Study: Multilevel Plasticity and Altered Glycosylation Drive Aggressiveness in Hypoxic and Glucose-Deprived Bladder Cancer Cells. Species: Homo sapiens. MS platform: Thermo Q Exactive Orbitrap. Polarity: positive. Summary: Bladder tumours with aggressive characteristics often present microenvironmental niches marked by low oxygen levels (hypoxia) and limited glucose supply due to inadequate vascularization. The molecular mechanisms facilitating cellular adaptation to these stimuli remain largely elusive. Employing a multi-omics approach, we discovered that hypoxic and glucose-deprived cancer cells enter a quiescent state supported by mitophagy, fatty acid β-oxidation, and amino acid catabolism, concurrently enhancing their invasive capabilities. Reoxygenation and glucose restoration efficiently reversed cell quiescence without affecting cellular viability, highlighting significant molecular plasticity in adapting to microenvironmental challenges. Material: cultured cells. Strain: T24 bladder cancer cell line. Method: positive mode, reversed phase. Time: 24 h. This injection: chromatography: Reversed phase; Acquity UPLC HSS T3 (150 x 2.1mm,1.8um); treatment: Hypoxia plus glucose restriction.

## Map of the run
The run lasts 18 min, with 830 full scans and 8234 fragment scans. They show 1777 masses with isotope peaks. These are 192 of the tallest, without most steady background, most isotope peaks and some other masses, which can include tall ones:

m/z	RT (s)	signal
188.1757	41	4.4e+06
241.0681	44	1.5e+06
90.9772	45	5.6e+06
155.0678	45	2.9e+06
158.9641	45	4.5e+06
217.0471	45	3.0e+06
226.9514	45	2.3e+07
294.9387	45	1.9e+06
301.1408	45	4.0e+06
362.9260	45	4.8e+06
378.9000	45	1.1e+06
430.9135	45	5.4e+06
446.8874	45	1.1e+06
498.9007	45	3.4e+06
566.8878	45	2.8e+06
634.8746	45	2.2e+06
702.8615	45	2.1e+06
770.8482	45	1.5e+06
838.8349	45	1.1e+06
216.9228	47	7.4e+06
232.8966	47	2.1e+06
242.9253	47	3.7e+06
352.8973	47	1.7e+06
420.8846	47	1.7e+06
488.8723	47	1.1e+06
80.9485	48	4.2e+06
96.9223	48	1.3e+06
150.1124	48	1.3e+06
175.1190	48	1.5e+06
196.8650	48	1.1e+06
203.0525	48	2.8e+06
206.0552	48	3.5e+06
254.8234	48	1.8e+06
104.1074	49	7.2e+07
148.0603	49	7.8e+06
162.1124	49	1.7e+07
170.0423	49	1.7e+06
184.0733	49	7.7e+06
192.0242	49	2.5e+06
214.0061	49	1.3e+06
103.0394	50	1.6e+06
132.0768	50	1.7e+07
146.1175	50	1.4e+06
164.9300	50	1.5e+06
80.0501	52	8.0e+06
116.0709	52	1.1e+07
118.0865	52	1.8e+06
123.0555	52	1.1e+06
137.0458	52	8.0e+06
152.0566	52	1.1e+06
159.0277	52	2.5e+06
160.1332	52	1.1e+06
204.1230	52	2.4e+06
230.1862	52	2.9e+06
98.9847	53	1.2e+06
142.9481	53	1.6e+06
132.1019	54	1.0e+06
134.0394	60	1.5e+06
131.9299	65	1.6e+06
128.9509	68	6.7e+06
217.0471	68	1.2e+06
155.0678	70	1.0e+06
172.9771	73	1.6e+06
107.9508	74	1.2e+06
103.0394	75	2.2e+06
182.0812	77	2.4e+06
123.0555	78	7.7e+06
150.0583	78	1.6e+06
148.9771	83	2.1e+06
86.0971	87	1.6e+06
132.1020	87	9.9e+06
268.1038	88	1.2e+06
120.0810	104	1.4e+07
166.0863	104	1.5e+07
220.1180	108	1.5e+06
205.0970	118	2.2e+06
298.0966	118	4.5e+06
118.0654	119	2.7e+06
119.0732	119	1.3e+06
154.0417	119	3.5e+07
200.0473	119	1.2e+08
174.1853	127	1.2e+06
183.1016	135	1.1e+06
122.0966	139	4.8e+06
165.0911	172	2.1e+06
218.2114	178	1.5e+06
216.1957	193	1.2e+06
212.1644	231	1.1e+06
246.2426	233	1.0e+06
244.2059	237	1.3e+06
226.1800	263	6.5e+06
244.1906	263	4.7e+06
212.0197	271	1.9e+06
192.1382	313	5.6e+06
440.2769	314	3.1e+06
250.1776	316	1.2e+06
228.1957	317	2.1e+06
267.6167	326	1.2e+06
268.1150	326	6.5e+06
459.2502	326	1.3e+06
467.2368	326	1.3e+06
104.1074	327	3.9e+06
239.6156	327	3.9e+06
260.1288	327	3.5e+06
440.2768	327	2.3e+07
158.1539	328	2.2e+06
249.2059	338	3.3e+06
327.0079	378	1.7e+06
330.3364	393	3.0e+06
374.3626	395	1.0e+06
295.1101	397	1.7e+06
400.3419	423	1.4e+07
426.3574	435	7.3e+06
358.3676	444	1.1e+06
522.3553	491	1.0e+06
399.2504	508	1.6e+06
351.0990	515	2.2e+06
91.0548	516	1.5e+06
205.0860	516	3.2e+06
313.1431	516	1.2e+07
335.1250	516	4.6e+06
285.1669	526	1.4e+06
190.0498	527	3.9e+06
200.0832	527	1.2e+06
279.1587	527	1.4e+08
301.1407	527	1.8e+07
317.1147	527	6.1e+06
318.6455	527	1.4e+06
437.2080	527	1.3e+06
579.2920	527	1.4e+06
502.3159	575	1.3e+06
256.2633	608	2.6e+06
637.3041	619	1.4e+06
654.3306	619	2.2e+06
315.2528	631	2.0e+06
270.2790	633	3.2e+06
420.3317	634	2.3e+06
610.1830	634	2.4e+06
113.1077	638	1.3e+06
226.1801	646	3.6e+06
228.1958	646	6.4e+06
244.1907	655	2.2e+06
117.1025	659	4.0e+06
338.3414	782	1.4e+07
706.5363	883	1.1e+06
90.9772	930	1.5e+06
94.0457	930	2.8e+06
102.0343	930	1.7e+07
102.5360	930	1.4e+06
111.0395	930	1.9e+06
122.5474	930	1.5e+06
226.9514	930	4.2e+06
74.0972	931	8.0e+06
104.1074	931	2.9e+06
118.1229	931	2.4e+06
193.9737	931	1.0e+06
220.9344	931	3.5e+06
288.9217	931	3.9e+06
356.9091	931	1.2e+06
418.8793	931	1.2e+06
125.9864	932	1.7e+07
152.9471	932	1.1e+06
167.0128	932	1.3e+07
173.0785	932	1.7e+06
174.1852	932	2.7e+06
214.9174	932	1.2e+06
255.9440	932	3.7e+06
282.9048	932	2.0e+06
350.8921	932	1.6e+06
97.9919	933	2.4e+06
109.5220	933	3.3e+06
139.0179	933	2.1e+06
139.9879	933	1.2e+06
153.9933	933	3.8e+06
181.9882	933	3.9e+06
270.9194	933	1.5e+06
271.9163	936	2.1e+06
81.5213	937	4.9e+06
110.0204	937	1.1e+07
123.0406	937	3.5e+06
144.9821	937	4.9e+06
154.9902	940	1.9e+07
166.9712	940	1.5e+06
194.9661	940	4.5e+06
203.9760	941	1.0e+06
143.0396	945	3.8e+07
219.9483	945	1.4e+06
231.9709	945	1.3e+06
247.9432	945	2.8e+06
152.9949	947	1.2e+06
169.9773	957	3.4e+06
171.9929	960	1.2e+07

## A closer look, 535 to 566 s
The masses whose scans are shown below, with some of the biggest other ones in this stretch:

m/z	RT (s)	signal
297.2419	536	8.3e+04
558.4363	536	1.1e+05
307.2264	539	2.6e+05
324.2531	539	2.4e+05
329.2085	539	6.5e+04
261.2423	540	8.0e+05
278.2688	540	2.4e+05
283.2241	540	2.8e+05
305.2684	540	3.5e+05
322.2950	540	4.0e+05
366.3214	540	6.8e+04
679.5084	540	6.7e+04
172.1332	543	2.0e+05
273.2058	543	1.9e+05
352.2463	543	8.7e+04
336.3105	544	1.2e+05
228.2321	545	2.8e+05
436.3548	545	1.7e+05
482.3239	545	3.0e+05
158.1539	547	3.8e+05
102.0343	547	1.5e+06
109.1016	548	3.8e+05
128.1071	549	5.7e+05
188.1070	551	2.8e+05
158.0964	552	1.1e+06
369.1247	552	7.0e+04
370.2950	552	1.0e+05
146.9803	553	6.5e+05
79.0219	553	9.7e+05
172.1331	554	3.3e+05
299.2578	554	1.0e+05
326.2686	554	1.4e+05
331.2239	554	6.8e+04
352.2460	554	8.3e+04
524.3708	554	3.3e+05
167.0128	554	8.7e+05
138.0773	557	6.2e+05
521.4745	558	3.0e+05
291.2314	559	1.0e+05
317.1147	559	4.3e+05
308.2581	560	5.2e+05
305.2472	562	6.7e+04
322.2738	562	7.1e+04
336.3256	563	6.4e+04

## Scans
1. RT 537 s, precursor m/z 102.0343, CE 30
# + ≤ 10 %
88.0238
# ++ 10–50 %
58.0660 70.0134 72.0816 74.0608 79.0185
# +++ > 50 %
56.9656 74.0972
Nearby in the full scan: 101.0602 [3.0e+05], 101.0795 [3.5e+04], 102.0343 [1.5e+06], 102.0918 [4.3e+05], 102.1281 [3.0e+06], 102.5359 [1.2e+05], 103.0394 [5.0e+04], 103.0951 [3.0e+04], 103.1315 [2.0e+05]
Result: No confident match or formula. The spectrum may be mixed.

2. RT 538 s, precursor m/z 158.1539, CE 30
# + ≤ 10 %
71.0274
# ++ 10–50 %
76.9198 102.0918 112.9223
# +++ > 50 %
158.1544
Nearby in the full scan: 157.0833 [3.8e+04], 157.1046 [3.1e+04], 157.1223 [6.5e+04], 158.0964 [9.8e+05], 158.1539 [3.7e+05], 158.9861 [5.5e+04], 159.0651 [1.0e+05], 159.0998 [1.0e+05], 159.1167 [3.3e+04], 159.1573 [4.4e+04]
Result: Composition C9H20NO+; not identified further. The spectrum may be mixed.

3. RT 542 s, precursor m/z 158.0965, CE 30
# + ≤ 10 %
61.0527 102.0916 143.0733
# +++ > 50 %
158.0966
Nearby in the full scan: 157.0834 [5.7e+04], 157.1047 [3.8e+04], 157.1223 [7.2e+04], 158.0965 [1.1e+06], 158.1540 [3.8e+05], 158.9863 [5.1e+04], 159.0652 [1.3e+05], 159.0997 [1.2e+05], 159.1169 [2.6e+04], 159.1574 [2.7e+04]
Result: Ion formula probably C11H12N+. May be an in-source fragment.

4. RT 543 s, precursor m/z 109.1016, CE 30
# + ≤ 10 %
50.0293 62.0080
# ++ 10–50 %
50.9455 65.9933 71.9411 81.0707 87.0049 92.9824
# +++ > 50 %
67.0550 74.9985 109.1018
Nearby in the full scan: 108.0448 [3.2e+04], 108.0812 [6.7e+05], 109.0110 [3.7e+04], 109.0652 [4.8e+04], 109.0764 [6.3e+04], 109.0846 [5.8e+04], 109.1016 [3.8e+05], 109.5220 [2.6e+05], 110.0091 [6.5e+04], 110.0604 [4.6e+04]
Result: Ion formula probably C8H13+. This scan alone may not settle the call. The spectrum may be mixed.

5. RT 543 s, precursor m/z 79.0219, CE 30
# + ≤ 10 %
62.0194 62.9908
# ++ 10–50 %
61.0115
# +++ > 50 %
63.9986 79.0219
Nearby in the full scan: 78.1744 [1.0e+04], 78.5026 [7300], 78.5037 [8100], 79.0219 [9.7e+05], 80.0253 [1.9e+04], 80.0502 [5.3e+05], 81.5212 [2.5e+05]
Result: Ion formula probably C2H7OS+. (p = 0.90).
Peaks:
  m/z 61.0115 C2H5S+
  m/z 79.0219 C2H7OS+ (precursor)
Chance of each structure for C2H6OS [M+H]+:
  Dimethyl sulfoxide, C[S+](C)[O-] (41%)
  2-Mercaptoethanol, OCCS (4%)
  something else (55%)

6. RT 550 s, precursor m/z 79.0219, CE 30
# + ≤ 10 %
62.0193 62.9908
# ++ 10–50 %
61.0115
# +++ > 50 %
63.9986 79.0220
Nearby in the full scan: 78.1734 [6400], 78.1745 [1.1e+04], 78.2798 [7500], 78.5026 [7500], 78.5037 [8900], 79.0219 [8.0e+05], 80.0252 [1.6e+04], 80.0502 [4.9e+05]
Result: Ion formula probably C2H7OS+. (p = 0.90).
Peaks:
  m/z 61.0115 C2H5S+
  m/z 79.0220 C2H7OS+ (precursor)
Chance of each structure for C2H6OS [M+H]+:
  Dimethyl sulfoxide, C[S+](C)[O-] (41%)
  2-Mercaptoethanol, OCCS (4%)
  something else (55%)

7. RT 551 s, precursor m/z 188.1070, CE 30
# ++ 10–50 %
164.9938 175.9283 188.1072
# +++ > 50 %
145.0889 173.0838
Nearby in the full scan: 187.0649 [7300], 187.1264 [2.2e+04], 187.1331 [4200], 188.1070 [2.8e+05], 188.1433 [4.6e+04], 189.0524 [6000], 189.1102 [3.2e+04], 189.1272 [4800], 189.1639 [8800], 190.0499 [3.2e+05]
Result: Composition C12H14NO+; not identified further. (p = 0.96).
Peaks:
  m/z 145.0889 C10H11N+•
  m/z 173.0838 C11H11NO+•
  m/z 188.1072 C12H14NO+ (precursor)

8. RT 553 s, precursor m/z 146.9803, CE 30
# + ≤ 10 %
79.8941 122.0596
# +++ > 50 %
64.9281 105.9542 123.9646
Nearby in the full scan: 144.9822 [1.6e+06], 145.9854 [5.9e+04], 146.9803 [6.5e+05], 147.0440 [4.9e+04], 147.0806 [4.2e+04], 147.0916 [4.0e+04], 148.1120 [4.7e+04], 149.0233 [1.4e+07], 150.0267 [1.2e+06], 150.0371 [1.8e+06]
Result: Reads as inorganic or metal-containing ion. (p = 0.65)

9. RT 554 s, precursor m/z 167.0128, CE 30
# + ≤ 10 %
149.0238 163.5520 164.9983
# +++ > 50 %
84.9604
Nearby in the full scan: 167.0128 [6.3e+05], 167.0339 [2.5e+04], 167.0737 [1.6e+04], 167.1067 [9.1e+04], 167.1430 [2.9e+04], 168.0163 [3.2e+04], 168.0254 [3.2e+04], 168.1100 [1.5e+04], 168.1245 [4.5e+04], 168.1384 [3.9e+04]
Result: Reads as inorganic or metal-containing ion. This scan alone may not settle the call. (p = 0.78)

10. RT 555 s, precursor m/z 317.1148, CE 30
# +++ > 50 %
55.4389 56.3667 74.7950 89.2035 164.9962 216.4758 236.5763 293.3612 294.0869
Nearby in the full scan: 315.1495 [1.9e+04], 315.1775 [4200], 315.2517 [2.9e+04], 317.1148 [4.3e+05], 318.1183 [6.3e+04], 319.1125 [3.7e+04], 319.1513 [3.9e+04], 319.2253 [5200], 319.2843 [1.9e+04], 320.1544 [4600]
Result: Composition C16H22KO4+; not identified further. Another ion of the same compound would help confirm this. Much of the strong signal is not assigned to this ion.

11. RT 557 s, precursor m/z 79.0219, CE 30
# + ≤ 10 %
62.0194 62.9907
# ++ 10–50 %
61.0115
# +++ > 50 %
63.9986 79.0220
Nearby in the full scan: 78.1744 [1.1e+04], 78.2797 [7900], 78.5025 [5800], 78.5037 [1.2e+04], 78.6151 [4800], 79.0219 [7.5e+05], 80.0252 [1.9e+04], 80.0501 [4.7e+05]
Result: Ion formula probably C2H7OS+. (p = 0.90).
Peaks:
  m/z 61.0115 C2H5S+
  m/z 79.0220 C2H7OS+ (precursor)
Chance of each structure for C2H6OS [M+H]+:
  Dimethyl sulfoxide, C[S+](C)[O-] (41%)
  2-Mercaptoethanol, OCCS (4%)
  something else (55%)

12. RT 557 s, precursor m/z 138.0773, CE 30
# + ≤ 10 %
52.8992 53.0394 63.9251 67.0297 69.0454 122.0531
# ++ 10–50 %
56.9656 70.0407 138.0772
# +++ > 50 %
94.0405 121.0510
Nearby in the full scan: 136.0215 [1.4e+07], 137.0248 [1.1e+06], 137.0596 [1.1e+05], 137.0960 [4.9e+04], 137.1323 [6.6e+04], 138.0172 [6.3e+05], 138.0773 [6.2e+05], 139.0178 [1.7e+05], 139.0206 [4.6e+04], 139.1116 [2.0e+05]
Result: C5H8N5+; most likely C5H7N5 as [M+H]+. No structure assigned. (p = 0.71) The spectrum may be mixed.
Peaks:
  m/z 67.0297 C3H3N2+
  m/z 69.0454 C3H5N2+
  m/z 94.0405 C4H4N3+
  m/z 121.0510 C5H5N4+
  m/z 138.0772 C5H8N5+ (precursor)

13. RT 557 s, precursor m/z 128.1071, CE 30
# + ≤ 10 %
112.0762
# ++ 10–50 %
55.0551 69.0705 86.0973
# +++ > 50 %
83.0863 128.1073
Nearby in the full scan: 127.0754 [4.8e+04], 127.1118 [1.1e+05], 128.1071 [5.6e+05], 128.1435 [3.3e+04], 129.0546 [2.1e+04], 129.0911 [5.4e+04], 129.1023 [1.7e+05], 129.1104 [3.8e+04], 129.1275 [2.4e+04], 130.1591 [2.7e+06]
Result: Composition C7H14NO+; not identified further. (p = 0.99).
Peaks:
  m/z 55.0551 C4H7+
  m/z 69.0705 C5H9+
  m/z 83.0863 C6H11+
  m/z 86.0973 C5H12N+
  m/z 112.0762 C6H10NO+
  m/z 128.1073 C7H14NO+ (precursor)

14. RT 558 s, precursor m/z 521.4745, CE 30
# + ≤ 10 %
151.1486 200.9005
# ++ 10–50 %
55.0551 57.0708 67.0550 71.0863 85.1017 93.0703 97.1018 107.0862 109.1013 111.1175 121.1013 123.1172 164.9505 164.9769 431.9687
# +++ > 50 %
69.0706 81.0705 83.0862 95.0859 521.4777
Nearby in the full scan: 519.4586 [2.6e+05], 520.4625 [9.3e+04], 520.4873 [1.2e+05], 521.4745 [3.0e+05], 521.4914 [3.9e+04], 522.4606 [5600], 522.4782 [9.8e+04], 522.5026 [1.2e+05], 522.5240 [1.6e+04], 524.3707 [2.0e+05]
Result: Fragments with one fitting formula: 151.1486 C11H19+, 123.1172 C9H15+, 121.1013 C9H13+, 111.1175 C8H15+, 109.1013 C8H13+, 107.0862 C8H11+, 97.1018 C7H13+, 95.0859 C7H11+, 93.0703 C7H9+, 85.1017 C6H13+, 83.0862 C6H11+, 81.0705 C6H9+, 71.0863 C5H11+, 69.0706 C5H9+, 67.0550 C5H7+, 57.0708 C4H9+, 55.0551 C4H7+. Candidate ion formulas, none certain: C34H65OS+, score 0.44.

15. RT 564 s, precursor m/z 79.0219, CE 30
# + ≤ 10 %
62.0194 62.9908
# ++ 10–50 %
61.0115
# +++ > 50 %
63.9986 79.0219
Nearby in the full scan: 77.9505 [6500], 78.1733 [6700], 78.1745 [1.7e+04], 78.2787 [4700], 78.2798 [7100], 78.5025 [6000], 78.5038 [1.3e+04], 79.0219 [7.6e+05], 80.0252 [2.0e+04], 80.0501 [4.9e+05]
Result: Ion formula probably C2H7OS+. (p = 0.90).
Peaks:
  m/z 61.0115 C2H5S+
  m/z 79.0219 C2H7OS+ (precursor)
Chance of each structure for C2H6OS [M+H]+:
  Dimethyl sulfoxide, C[S+](C)[O-] (41%)
  2-Mercaptoethanol, OCCS (4%)
  something else (55%)

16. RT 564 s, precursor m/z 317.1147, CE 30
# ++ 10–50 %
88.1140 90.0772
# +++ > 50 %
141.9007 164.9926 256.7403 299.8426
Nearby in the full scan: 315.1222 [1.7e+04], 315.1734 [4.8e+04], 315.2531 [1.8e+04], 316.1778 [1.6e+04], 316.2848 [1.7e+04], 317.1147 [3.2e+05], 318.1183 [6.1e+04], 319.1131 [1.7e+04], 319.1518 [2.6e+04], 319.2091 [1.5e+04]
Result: Composition C16H22KO4+; not identified further. Another ion of the same compound would help confirm this. Much of the strong signal is not assigned to this ion.

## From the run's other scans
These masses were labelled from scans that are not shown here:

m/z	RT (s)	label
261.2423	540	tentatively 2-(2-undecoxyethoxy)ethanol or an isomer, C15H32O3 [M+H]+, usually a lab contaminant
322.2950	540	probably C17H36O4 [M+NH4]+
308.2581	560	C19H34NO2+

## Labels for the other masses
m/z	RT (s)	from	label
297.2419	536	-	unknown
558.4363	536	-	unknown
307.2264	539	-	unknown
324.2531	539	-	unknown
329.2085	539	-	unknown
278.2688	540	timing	probably [M+NH4]+ of the molecule that gives 261.2423 (tentatively 2-(2-undecoxyethoxy)ethanol or an isomer), usually a lab contaminant
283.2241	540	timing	probably [M+Na]+ of the molecule that gives 261.2423 (tentatively 2-(2-undecoxyethoxy)ethanol or an isomer), usually a lab contaminant
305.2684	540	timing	probably [M+H]+ of the molecule that gives 322.2950 (C17H36O4)
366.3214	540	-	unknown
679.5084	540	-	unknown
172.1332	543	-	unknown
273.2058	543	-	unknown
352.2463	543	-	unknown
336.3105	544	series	probably an ethoxylated polymer, in a series 44.026 Da apart in neutral mass
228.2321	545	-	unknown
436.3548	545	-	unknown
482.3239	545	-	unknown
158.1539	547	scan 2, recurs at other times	probably C9H20NO+ (the spectrum may be mixed) (perhaps background, or a peak's tail)
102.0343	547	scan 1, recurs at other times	unknown (perhaps background, or a peak's tail)
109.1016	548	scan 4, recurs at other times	tentatively C8H13+ (the spectrum may be mixed) (perhaps background, or a peak's tail)
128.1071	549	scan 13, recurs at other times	C7H14NO+ (perhaps background, or a peak's tail)
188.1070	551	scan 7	C12H14NO+
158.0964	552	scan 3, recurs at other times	tentatively C11H12N+ (perhaps background, or a peak's tail)
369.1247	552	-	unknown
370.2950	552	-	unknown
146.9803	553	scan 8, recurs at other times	probably an inorganic or metal-containing ion (perhaps background, or a peak's tail)
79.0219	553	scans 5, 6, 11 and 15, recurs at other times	tentatively C2H7OS+ (perhaps background, or a peak's tail)
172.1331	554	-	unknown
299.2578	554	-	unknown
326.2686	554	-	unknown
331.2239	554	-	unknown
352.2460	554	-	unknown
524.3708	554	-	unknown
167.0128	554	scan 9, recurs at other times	probably an inorganic or metal-containing ion (perhaps background, or a peak's tail)
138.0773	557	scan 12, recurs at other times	probably C5H7N5 [M+H]+ (the spectrum may be mixed) (perhaps background, or a peak's tail)
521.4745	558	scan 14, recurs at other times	unknown (perhaps background, or a peak's tail)
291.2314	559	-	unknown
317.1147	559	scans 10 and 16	probably C16H22KO4+ (the spectrum may be mixed)
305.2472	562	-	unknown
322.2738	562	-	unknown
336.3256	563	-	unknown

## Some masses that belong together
- At 540 s, 3 masses probably come from one molecule, tentatively 2-(2-undecoxyethoxy)ethanol or an isomer (C15H32O3), usually a lab contaminant: 261.2423 [M+H]+, 283.2241 [M+Na]+ and 278.2688 [M+NH4]+.
- At 540 s, 2 masses probably come from one molecule, C17H36O4: 322.2950 [M+NH4]+ and 305.2684 [M+H]+.